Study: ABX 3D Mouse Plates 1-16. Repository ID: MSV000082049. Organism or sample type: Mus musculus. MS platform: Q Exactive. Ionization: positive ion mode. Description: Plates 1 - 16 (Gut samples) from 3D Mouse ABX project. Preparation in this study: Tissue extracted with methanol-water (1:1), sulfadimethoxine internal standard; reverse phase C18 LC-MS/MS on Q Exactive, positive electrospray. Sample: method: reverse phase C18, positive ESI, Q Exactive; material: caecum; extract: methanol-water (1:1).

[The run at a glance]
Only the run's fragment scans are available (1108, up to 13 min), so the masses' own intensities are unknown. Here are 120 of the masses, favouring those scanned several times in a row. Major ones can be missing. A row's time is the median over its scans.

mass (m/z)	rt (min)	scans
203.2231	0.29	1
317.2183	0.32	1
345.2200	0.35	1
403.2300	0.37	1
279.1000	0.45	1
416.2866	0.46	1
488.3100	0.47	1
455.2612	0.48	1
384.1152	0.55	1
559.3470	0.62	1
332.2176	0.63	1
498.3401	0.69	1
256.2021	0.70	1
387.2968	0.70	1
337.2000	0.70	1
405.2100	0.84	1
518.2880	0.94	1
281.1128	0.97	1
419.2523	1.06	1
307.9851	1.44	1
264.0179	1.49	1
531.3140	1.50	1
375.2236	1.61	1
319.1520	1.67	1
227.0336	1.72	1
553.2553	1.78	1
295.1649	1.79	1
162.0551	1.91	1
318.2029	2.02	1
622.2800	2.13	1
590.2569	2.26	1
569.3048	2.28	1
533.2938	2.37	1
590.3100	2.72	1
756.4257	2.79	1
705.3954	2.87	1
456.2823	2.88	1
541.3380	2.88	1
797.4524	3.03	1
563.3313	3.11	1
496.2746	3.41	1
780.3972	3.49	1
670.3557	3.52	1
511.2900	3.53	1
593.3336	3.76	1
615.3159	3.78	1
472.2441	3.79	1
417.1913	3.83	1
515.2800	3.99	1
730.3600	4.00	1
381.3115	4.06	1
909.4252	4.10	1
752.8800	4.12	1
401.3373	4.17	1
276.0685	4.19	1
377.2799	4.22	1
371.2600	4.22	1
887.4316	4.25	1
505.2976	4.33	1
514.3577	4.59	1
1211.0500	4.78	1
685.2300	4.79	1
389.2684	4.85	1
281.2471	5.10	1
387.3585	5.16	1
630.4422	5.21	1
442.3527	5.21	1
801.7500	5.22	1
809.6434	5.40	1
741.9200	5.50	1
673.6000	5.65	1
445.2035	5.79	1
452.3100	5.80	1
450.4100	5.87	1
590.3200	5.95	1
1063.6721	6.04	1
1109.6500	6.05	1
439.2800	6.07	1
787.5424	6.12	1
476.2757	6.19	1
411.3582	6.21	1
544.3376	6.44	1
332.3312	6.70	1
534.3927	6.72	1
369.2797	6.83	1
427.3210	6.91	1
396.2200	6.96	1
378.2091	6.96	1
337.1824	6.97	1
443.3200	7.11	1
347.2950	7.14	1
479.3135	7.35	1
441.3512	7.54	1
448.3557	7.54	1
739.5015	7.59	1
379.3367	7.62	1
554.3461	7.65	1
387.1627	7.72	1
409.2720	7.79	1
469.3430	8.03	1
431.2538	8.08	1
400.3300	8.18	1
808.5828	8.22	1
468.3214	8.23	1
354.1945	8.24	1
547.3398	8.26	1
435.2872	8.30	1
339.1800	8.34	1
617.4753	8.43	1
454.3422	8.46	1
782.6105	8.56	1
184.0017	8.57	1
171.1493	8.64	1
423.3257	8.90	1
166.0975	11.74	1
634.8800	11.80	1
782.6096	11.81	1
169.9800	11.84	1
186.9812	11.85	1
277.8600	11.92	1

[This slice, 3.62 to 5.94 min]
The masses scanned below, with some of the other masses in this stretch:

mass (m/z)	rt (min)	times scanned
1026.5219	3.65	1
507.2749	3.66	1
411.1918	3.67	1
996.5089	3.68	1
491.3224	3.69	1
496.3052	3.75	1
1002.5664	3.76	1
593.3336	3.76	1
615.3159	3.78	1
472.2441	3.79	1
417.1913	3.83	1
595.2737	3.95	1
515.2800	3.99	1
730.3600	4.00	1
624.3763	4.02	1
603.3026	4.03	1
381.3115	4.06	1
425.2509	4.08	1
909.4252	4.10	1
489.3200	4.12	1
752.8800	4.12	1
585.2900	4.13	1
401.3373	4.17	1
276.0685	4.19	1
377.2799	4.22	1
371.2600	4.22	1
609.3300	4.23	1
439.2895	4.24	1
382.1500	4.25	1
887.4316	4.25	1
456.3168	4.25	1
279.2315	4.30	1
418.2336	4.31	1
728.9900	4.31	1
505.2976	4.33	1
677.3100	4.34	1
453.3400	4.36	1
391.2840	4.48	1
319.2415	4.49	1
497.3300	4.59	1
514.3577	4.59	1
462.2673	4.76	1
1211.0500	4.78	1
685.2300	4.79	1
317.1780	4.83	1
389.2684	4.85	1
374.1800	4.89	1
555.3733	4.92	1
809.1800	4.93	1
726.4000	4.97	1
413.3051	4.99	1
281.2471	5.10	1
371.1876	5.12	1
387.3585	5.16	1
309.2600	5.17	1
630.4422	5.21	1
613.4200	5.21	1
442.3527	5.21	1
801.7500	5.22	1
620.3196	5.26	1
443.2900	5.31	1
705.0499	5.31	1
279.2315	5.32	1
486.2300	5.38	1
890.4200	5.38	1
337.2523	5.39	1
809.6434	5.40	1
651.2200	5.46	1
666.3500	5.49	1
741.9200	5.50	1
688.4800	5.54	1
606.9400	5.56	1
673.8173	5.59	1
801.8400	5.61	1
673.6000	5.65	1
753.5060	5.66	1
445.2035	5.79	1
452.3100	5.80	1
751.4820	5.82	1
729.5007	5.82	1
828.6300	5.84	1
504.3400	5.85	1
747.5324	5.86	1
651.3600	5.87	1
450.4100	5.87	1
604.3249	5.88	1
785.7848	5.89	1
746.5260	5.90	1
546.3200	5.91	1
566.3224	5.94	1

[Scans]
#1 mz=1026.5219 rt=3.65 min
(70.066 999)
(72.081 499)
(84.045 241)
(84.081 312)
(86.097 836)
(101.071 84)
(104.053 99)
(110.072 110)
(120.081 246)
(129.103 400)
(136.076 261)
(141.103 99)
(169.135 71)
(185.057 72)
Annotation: Fragments with one fitting formula: 141.103 C7H13N2O+, 136.076 C8H10NO+, 129.103 C6H13N2O+, 120.081 C8H10N+, 110.072 C5H8N3+, 101.071 C4H9N2O+, 86.097 C5H12N+, 84.081 C5H10N+, 84.045 C4H6NO+, 72.081 C4H10N+, 70.066 C4H8N+. Often a marker: 136.076 (tyrosine immonium), 120.081 (phenylalanine immonium), 86.097 (leucine or isoleucine immonium); isomers are possible.

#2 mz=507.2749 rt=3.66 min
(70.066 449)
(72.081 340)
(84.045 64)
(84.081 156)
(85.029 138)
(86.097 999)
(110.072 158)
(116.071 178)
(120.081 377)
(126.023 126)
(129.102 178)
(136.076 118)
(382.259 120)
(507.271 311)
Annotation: Fragments with one fitting formula: 136.076 C8H10NO+, 129.102 C6H13N2O+, 120.081 C8H10N+, 116.071 C5H10NO2+, 110.072 C5H8N3+, 86.097 C5H12N+, 85.029 C4H5O2+, 84.081 C5H10N+, 84.045 C4H6NO+, 72.081 C4H10N+, 70.066 C4H8N+. Often a marker: 120.081 (phenylalanine immonium), 110.072 (histidine immonium), 86.097 (leucine or isoleucine immonium); isomers are possible.

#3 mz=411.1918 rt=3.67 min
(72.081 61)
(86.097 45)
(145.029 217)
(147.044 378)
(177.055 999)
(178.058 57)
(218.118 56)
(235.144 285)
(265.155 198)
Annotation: [M+H]+ of C23H26N2O5, probably COc1cc(C=CC(=O)NCCCCNC(=O)C=Cc2ccc(O)cc2)ccc1O. Estimated probability 0.72.
Chance of each structure for C23H26N2O5 [M+H]+:
- 0.72 COc1cc(C=CC(=O)NCCCCNC(=O)C=Cc2ccc(O)cc2)ccc1O
- 0.04 Coumaroyl feruloylputrescine, COc1cc(C=CC(=O)N(CCCCN)C(=O)C=Cc2ccc(O)cc2)ccc1O
- 0.24 something else
Annotated peaks:
- 265.155 C14H21N2O3+
- 235.144 C13H19N2O2+
- 218.118 C13H16NO2+
- 177.055 C10H9O3+ feruloyl acylium
- 147.044 C9H7O2+ coumaroyl acylium
- 145.029 C9H5O2+
- 86.097 C5H12N+
- 72.081 C4H10N+

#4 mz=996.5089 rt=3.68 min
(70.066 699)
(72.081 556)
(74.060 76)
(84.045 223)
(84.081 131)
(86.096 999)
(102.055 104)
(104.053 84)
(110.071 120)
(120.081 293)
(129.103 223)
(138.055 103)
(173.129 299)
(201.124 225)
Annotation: Fragments with one fitting formula: 173.129 C8H17N2O2+, 138.055 C7H8NO2+, 129.103 C6H13N2O+, 120.081 C8H10N+, 110.071 C5H8N3+, 102.055 C4H8NO2+, 86.096 C5H12N+, 84.081 C5H10N+, 84.045 C4H6NO+, 74.060 C3H8NO+, 72.081 C4H10N+, 70.066 C4H8N+. Often a marker: 120.081 (phenylalanine immonium), 86.096 (leucine or isoleucine immonium), 84.045 (glutamate or glutamine fragment); isomers are possible.

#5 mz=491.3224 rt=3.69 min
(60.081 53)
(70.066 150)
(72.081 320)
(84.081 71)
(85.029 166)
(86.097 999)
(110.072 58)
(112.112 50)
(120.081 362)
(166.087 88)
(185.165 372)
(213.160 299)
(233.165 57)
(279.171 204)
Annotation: Tentatively CC(C)CC(N)C(=O)NC(CC(C)C)C(=O)NC(C(=O)NC(Cc1ccccc1)C(=O)O)C(C)C or a related isomer (C26H42N4O5, [M+H]+). Estimated probability 0.53. Class: Polypeptides.
Annotated peaks:
- 279.171 C15H23N2O3+
- 233.165 C14H21N2O+
- 213.160 C11H21N2O2+
- 185.165 C10H21N2O+
- 166.087 C9H12NO2+
- 120.081 C8H10N+
- 112.112 C7H14N+
- 110.072 C5H8N3+
- 86.097 C5H12N+
- 85.029 C4H5O2+
- 84.081 C5H10N+
- 72.081 C4H10N+
- 70.066 C4H8N+
- 60.081 C3H10N+

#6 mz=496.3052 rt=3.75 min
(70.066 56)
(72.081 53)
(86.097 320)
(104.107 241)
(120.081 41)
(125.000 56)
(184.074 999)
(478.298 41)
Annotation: Likely formula C23H46NO8P ([M+H]+, ion C23H47NO8P+). Estimated probability 0.93. Class: Glycerophospholipids.
Annotated peaks:
- 184.074 C5H15NO4P+
- 125.000 C2H6O4P+
- 120.081 C8H10N+
- 104.107 C5H14NO+
- 86.097 C5H12N+
- 72.081 C4H10N+
- 70.066 C4H8N+

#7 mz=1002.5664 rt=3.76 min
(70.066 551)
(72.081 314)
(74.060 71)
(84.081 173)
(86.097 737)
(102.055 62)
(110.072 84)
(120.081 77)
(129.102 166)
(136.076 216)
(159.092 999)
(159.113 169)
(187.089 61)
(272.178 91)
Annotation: Likely formula C47H75N11O13 ([M+H]+, ion C47H76N11O13+). This scan alone may not settle the call. Estimated probability 0.71.
Annotated peaks:
- 159.113 C7H15N2O2+
- 159.092 C10H11N2+
- 136.076 C8H10NO+
- 129.102 C6H13N2O+
- 120.081 C8H10N+
- 110.072 C5H8N3+
- 102.055 C4H8NO2+
- 86.097 C5H12N+
- 84.081 C5H10N+
- 74.060 C3H8NO+
- 72.081 C4H10N+
- 70.066 C4H8N+

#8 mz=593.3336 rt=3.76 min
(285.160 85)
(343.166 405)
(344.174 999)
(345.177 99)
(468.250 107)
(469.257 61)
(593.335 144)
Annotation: Likely formula C33H44N4O6 ([M+H]+, ion C33H45N4O6+). Estimated probability 0.74. Class: Tetrapyrroles and derivatives.
Chance of each structure for C33H44N4O6 [M+H]+:
- 0.16 CCC1=C(C)C(Cc2[nH]c(C=C3N=C(CC4NC(=O)C(C)C4CC)C(C)=C3CCC(=O)O)c(CCC(=O)O)c2C)NC1=O (in silico)
- 0.84 something else
Annotated peaks:
- 593.335 C33H45N4O6+ precursor
- 468.250 C26H34N3O5+
- 344.174 C19H24N2O4+•
- 343.166 C19H23N2O4+
- 285.160 C17H21N2O2+

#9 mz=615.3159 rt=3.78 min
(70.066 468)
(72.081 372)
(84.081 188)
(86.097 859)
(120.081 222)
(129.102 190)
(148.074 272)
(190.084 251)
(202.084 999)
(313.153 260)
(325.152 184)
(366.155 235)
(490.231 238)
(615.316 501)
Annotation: Appears at about the same time as scan 8, and the two masses fit one molecule, C33H44N4O6, as [M+H]+ there and [M+Na]+ here. Tentatively Urobilinogen, CCC1=C(C)C(Cc2[nH]c(Cc3[nH]c(CC4NC(=O)C(C)=C4CC)c(C)c3CCC(=O)O)c(CCC(=O)O)c2C)NC1=O (C33H44N4O6, [M+Na]+). Estimated probability 0.56.
Chance of each structure for C33H44N4O6 [M+Na]+:
- 0.56 Urobilinogen, CCC1=C(C)C(Cc2[nH]c(Cc3[nH]c(CC4NC(=O)C(C)=C4CC)c(C)c3CCC(=O)O)c(CCC(=O)O)c2C)NC1=O
- 0.09 CCC1=C(C)C(Cc2[nH]c(Cc3[nH]c(CC4NC(=O)C(CC)=C4C)c(C)c3CCC(=O)O)c(CCC(=O)O)c2C)NC1=O
- 0.35 something else
Annotated peaks:
- 615.316 C33H44N4NaO6+ precursor
- 490.231 C26H33N3NaO5+
- 313.153 C16H22N2NaO3+
- 202.084 C10H13NNaO2+
- 190.084 C9H13NNaO2+
- 148.074 C7H11NNaO+
- 129.102 C6H13N2O+
- 120.081 C8H10N+
- 86.097 C5H12N+
- 84.081 C5H10N+
- 72.081 C4H10N+
- 70.066 C4H8N+

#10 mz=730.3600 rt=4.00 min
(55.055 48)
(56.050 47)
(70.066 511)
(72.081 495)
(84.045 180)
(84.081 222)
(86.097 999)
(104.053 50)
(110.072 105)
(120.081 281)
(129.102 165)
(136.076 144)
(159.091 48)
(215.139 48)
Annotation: Fragments with one fitting formula: 136.076 C8H10NO+, 129.102 C6H13N2O+, 120.081 C8H10N+, 110.072 C5H8N3+, 86.097 C5H12N+, 84.081 C5H10N+, 84.045 C4H6NO+, 72.081 C4H10N+, 70.066 C4H8N+. Often a marker: 120.081 (phenylalanine immonium), 86.097 (leucine or isoleucine immonium), 84.081 (lysine or pipecolate immonium); isomers are possible. Formula candidates: C30H56N3O17+ 0.10.

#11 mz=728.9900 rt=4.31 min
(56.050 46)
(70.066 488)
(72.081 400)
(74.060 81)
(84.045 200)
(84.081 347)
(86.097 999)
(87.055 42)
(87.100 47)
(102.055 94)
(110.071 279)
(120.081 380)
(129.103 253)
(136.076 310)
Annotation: Fragments with one fitting formula: 136.076 C8H10NO+, 129.103 C6H13N2O+, 120.081 C8H10N+, 110.071 C5H8N3+, 102.055 C4H8NO2+, 86.097 C5H12N+, 84.081 C5H10N+, 84.045 C4H6NO+, 74.060 C3H8NO+, 72.081 C4H10N+, 70.066 C4H8N+. Often a marker: 136.076 (tyrosine immonium), 120.081 (phenylalanine immonium), 110.071 (histidine immonium); isomers are possible.

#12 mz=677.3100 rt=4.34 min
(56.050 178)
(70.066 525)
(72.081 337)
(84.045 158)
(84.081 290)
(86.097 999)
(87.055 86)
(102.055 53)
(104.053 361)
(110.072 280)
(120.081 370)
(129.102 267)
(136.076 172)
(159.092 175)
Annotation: Fragments with one fitting formula: 159.092 C10H11N2+, 136.076 C8H10NO+, 129.102 C6H13N2O+, 120.081 C8H10N+, 110.072 C5H8N3+, 102.055 C4H8NO2+, 87.055 C3H7N2O+, 86.097 C5H12N+, 84.081 C5H10N+, 84.045 C4H6NO+, 72.081 C4H10N+, 70.066 C4H8N+, 56.050 C3H6N+. Often a marker: 159.092 (tryptophan immonium), 136.076 (tyrosine immonium), 120.081 (phenylalanine immonium); isomers are possible.

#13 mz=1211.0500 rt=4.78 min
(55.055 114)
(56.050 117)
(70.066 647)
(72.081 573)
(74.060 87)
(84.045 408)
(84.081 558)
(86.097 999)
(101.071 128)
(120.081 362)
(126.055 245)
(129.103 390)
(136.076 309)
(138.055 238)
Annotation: Fragments with one fitting formula: 138.055 C7H8NO2+, 136.076 C8H10NO+, 129.103 C6H13N2O+, 126.055 C6H8NO2+, 120.081 C8H10N+, 101.071 C4H9N2O+, 86.097 C5H12N+, 84.081 C5H10N+, 84.045 C4H6NO+, 74.060 C3H8NO+, 72.081 C4H10N+, 70.066 C4H8N+, 56.050 C3H6N+, 55.055 C4H7+. Often a marker: 136.076 (tyrosine immonium), 120.081 (phenylalanine immonium), 86.097 (leucine or isoleucine immonium); isomers are possible.

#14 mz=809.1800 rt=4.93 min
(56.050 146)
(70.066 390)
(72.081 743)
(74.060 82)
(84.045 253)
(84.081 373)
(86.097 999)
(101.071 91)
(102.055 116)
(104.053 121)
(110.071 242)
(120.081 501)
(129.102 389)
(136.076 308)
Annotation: Fragments with one fitting formula: 136.076 C8H10NO+, 129.102 C6H13N2O+, 120.081 C8H10N+, 110.071 C5H8N3+, 102.055 C4H8NO2+, 101.071 C4H9N2O+, 86.097 C5H12N+, 84.081 C5H10N+, 84.045 C4H6NO+, 74.060 C3H8NO+, 72.081 C4H10N+, 70.066 C4H8N+, 56.050 C3H6N+. Often a marker: 136.076 (tyrosine immonium), 120.081 (phenylalanine immonium), 110.071 (histidine immonium); isomers are possible.

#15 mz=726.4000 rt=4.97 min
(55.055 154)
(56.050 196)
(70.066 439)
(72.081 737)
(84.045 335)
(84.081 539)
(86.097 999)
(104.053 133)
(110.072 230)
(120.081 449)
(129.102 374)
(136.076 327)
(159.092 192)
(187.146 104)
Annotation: Fragments with one fitting formula: 159.092 C10H11N2+, 136.076 C8H10NO+, 129.102 C6H13N2O+, 120.081 C8H10N+, 110.072 C5H8N3+, 86.097 C5H12N+, 84.081 C5H10N+, 84.045 C4H6NO+, 72.081 C4H10N+, 70.066 C4H8N+, 56.050 C3H6N+, 55.055 C4H7+. Often a marker: 159.092 (tryptophan immonium), 136.076 (tyrosine immonium), 120.081 (phenylalanine immonium); isomers are possible.

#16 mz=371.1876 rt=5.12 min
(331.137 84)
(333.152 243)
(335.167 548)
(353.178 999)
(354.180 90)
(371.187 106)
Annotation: Losses from the precursor: H2O to 353.178, 2 H2O to 335.167. Formula candidates: C20H24FN4O2+ 0.88. The first would be C20H23FN4O2 as [M+H]+. Assuming C20H24FN4O2+: assigned product ions: 353.178 C20H22FN4O+, 335.167 C20H20FN4+.

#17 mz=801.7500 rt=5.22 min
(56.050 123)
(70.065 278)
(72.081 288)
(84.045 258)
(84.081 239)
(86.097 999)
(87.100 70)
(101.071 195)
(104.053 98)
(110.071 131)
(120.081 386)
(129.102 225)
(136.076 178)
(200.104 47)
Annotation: Fragments with one fitting formula: 136.076 C8H10NO+, 129.102 C6H13N2O+, 120.081 C8H10N+, 110.071 C5H8N3+, 101.071 C4H9N2O+, 86.097 C5H12N+, 84.081 C5H10N+, 84.045 C4H6NO+, 72.081 C4H10N+, 70.065 C4H8N+, 56.050 C3H6N+. Often a marker: 136.076 (tyrosine immonium), 120.081 (phenylalanine immonium), 86.097 (leucine or isoleucine immonium); isomers are possible.

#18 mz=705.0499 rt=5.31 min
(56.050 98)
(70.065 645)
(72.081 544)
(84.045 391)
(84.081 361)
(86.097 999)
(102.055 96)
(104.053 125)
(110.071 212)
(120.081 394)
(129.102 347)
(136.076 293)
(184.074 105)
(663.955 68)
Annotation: Fragments with one fitting formula: 136.076 C8H10NO+, 129.102 C6H13N2O+, 120.081 C8H10N+, 110.071 C5H8N3+, 102.055 C4H8NO2+, 86.097 C5H12N+, 84.081 C5H10N+, 84.045 C4H6NO+, 72.081 C4H10N+, 70.065 C4H8N+, 56.050 C3H6N+. Often a marker: 136.076 (tyrosine immonium), 120.081 (phenylalanine immonium), 110.071 (histidine immonium); isomers are possible.

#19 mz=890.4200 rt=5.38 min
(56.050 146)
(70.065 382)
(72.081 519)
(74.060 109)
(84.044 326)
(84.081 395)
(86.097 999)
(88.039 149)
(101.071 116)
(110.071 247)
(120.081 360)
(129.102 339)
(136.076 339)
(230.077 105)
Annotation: Fragments with one fitting formula: 136.076 C8H10NO+, 129.102 C6H13N2O+, 120.081 C8H10N+, 110.071 C5H8N3+, 101.071 C4H9N2O+, 88.039 C3H6NO2+, 86.097 C5H12N+, 84.081 C5H10N+, 84.044 C4H6NO+, 74.060 C3H8NO+, 72.081 C4H10N+, 70.065 C4H8N+, 56.050 C3H6N+. Often a marker: 136.076 (tyrosine immonium), 120.081 (phenylalanine immonium), 110.071 (histidine immonium); isomers are possible.

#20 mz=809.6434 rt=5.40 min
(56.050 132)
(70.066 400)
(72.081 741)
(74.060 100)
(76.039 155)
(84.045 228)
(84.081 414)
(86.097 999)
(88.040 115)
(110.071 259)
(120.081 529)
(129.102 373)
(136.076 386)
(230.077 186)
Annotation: Fragments with one fitting formula: 136.076 C8H10NO+, 129.102 C6H13N2O+, 120.081 C8H10N+, 110.071 C5H8N3+, 88.040 C3H6NO2+, 86.097 C5H12N+, 84.081 C5H10N+, 84.045 C4H6NO+, 76.039 C2H6NO2+, 74.060 C3H8NO+, 72.081 C4H10N+, 70.066 C4H8N+, 56.050 C3H6N+. Often a marker: 136.076 (tyrosine immonium), 120.081 (phenylalanine immonium), 110.071 (histidine immonium); isomers are possible.

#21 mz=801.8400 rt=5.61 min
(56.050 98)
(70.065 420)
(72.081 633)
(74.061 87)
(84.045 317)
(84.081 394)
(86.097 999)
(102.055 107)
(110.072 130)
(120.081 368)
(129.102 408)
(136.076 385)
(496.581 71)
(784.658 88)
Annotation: Fragments with one fitting formula: 136.076 C8H10NO+, 129.102 C6H13N2O+, 120.081 C8H10N+, 110.072 C5H8N3+, 102.055 C4H8NO2+, 86.097 C5H12N+, 84.081 C5H10N+, 84.045 C4H6NO+, 74.061 C3H8NO+, 72.081 C4H10N+, 70.065 C4H8N+, 56.050 C3H6N+. Often a marker: 136.076 (tyrosine immonium), 120.081 (phenylalanine immonium), 86.097 (leucine or isoleucine immonium); isomers are possible.

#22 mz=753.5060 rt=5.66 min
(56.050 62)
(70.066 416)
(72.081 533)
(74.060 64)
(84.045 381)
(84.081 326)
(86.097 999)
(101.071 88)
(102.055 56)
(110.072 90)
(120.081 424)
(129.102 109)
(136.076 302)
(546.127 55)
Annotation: Fragments with one fitting formula: 136.076 C8H10NO+, 129.102 C6H13N2O+, 120.081 C8H10N+, 110.072 C5H8N3+, 102.055 C4H8NO2+, 101.071 C4H9N2O+, 86.097 C5H12N+, 84.081 C5H10N+, 84.045 C4H6NO+, 74.060 C3H8NO+, 72.081 C4H10N+, 70.066 C4H8N+, 56.050 C3H6N+. Often a marker: 136.076 (tyrosine immonium), 120.081 (phenylalanine immonium), 86.097 (leucine or isoleucine immonium); isomers are possible.

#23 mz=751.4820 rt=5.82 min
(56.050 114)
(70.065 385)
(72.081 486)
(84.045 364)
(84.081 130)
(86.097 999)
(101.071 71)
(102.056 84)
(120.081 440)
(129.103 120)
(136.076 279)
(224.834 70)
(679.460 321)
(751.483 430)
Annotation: Fragments with one fitting formula: 136.076 C8H10NO+, 129.103 C6H13N2O+, 120.081 C8H10N+, 102.056 C4H8NO2+, 101.071 C4H9N2O+, 86.097 C5H12N+, 84.081 C5H10N+, 84.045 C4H6NO+, 72.081 C4H10N+, 70.065 C4H8N+, 56.050 C3H6N+. Often a marker: 136.076 (tyrosine immonium), 120.081 (phenylalanine immonium), 86.097 (leucine or isoleucine immonium); isomers are possible.

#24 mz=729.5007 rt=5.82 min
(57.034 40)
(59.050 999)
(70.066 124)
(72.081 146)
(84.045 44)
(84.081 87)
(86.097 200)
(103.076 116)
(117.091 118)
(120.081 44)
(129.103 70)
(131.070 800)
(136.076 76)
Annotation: Fragments with one fitting formula: 136.076 C8H10NO+, 131.070 C6H11O3+, 129.103 C6H13N2O+, 117.091 C6H13O2+, 103.076 C5H11O2+, 86.097 C5H12N+, 84.081 C5H10N+, 72.081 C4H10N+, 70.066 C4H8N+, 59.050 C3H7O+. Often a marker: 86.097 (leucine or isoleucine immonium); isomers are possible.

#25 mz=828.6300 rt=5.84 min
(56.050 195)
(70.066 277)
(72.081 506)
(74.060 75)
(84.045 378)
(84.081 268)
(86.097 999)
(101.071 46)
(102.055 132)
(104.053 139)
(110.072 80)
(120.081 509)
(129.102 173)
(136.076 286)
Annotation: Fragments with one fitting formula: 136.076 C8H10NO+, 129.102 C6H13N2O+, 120.081 C8H10N+, 110.072 C5H8N3+, 102.055 C4H8NO2+, 86.097 C5H12N+, 84.081 C5H10N+, 84.045 C4H6NO+, 74.060 C3H8NO+, 72.081 C4H10N+, 70.066 C4H8N+, 56.050 C3H6N+. Often a marker: 136.076 (tyrosine immonium), 120.081 (phenylalanine immonium), 86.097 (leucine or isoleucine immonium); isomers are possible.

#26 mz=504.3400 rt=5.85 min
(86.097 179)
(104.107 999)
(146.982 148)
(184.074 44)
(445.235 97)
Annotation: Fragments with one fitting formula: 104.107 C5H14NO+, 86.097 C5H12N+. Often a marker: 104.107 (choline); isomers are possible.

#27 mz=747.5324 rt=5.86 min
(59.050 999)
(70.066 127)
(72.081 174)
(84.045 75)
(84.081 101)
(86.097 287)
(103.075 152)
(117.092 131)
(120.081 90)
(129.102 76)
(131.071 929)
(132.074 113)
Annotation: Best ion formula, uncertain: C36H76NO14+. The selected precursor is its M+1 isotope peak. Estimated probability 0.64.

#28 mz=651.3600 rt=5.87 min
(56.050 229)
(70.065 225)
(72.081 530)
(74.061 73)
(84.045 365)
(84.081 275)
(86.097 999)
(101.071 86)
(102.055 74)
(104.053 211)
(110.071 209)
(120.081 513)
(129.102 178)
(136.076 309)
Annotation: Fragments with one fitting formula: 136.076 C8H10NO+, 129.102 C6H13N2O+, 120.081 C8H10N+, 110.071 C5H8N3+, 102.055 C4H8NO2+, 101.071 C4H9N2O+, 86.097 C5H12N+, 84.081 C5H10N+, 84.045 C4H6NO+, 74.061 C3H8NO+, 72.081 C4H10N+, 70.065 C4H8N+, 56.050 C3H6N+. Often a marker: 136.076 (tyrosine immonium), 120.081 (phenylalanine immonium), 110.071 (histidine immonium); isomers are possible.

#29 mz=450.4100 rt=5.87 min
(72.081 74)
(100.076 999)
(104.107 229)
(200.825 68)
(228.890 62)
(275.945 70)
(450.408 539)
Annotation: Fragments with one fitting formula: 104.107 C5H14NO+, 100.076 C5H10NO+, 72.081 C4H10N+. Often a marker: 104.107 (choline); isomers are possible.

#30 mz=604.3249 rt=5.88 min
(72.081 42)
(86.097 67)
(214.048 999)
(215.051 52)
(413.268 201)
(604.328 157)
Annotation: Likely formula C34H47NO7 ([M+Na]+, ion C34H47NNaO7+). Estimated probability 0.83.
Chance of each structure for C34H47NO7 [M+Na]+:
- 0.17 CC(CCC(=O)O)C1CCC2C3C(O)CC4CC(OC(=O)CC5C(=O)Nc6ccccc65)CCC4(C)C3CC(O)C12C (in silico)
- 0.83 something else
Annotated peaks:
- 604.328 C34H47NNaO7+ precursor
- 214.048 C10H9NNaO3+
- 86.097 C5H12N+
- 72.081 C4H10N+

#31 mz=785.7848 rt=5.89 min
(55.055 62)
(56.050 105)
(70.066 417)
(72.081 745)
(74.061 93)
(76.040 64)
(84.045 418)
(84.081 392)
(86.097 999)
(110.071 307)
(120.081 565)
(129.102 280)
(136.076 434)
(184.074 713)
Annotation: Fragments with one fitting formula: 136.076 C8H10NO+, 129.102 C6H13N2O+, 120.081 C8H10N+, 110.071 C5H8N3+, 86.097 C5H12N+, 84.081 C5H10N+, 84.045 C4H6NO+, 76.040 C2H6NO2+, 74.061 C3H8NO+, 72.081 C4H10N+, 70.066 C4H8N+, 56.050 C3H6N+, 55.055 C4H7+. Often a marker: 136.076 (tyrosine immonium), 120.081 (phenylalanine immonium), 110.071 (histidine immonium); isomers are possible.

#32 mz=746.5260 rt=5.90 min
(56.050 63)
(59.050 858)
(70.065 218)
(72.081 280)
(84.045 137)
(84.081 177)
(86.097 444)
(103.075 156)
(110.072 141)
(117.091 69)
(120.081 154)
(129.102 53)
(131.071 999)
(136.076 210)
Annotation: Best ion formula, uncertain: C36H76NO14+. Estimated probability 0.78.
Annotated peaks:
- 131.071 C6H11O3+
- 117.091 C6H13O2+
- 103.075 C5H11O2+
- 59.050 C3H7O+

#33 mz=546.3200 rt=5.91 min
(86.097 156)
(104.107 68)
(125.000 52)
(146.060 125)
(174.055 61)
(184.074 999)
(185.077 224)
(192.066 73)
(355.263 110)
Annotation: Best ion formula, uncertain: C27H49NO8P+. This ion alone may not settle the call. Estimated probability 0.54.
Annotated peaks:
- 355.263 C24H35O2+
- 192.066 C10H10NO3+
- 184.074 C5H15NO4P+
- 174.055 C10H8NO2+
- 146.060 C9H8NO+
- 125.000 C2H6O4P+
- 104.107 C5H14NO+
- 86.097 C5H12N+

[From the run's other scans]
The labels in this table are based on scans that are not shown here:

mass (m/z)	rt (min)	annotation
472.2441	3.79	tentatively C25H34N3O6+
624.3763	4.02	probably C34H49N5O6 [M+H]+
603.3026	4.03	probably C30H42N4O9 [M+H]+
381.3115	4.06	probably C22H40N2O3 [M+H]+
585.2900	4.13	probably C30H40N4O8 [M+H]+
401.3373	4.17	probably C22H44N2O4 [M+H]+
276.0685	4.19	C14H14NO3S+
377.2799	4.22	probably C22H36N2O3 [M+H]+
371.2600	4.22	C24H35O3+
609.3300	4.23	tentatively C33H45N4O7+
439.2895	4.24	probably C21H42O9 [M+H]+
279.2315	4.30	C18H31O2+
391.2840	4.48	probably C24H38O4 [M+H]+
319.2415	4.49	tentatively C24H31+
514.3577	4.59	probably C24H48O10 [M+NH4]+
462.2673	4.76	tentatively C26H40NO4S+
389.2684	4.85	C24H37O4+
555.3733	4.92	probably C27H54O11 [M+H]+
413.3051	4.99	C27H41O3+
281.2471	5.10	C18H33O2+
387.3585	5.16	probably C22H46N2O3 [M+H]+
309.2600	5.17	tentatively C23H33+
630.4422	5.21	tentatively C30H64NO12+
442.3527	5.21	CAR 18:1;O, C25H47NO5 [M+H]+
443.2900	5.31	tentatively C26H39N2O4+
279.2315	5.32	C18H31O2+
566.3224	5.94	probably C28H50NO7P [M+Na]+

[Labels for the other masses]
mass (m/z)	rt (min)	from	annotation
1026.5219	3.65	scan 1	no label
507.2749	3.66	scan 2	no label
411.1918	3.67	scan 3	likely COc1cc(C=CC(=O)NCCCCNC(=O)C=Cc2ccc(O)cc2)ccc1O, C23H26N2O5 [M+H]+
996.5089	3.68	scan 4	no label
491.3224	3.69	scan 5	tentatively CC(C)CC(N)C(=O)NC(CC(C)C)C(=O)NC(C(=O)NC(Cc1ccccc1)C(=O)O)C(C)C or an isomer, C26H42N4O5 [M+H]+
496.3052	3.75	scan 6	probably C23H46NO8P [M+H]+
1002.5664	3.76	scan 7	probably C47H75N11O13 [M+H]+
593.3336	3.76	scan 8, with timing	probably [M+H]+ of the molecule that gives 615.3159 (tentatively Urobilinogen)
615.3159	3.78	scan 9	tentatively Urobilinogen, C33H44N4O6 [M+Na]+
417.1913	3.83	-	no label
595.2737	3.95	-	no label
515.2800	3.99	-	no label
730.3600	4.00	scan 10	no label
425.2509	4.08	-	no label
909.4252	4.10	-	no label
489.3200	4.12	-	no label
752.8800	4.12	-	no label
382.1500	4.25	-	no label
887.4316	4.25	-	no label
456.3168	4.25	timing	probably [M+NH4]+ of the molecule that gives 439.2895 (C21H42O9)
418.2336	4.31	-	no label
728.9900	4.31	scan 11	no label
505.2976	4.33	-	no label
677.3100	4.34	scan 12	no label
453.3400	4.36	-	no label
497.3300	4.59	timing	probably [M+H]+ of the molecule that gives 514.3577 (C24H48O10)
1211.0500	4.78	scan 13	no label
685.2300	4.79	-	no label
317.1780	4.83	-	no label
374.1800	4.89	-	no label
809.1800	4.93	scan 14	no label
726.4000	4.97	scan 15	no label
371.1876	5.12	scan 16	no label
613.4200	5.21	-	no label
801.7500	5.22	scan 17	no label
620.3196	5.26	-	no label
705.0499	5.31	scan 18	no label
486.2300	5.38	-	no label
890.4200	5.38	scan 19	no label
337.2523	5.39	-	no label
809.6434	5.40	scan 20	no label
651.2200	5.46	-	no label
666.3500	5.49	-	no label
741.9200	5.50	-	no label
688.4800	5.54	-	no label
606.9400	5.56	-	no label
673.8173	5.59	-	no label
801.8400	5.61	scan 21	no label
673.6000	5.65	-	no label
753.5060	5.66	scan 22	no label
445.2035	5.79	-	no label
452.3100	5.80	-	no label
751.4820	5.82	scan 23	no label
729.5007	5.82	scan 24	no label
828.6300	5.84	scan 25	no label
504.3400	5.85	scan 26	no label
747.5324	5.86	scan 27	perhaps an isotope peak of C36H76NO14+
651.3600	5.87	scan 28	no label
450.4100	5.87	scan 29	no label
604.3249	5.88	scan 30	probably C34H47NO7 [M+Na]+
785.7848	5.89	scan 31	no label
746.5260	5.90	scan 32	tentatively C36H76NO14+
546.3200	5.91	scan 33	tentatively C27H49NO8P+

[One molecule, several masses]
- At 3.78 min, 2 masses probably come from one molecule, tentatively Urobilinogen (C33H44N4O6): 615.3159 [M+Na]+ and 593.3336 [M+H]+.
- At 4.24 min, 2 masses probably come from one molecule, C21H42O9: 439.2895 [M+H]+ and 456.3168 [M+NH4]+.
- At 4.59 min, 2 masses probably come from one molecule, C24H48O10: 514.3577 [M+NH4]+ and 497.3300 [M+H]+.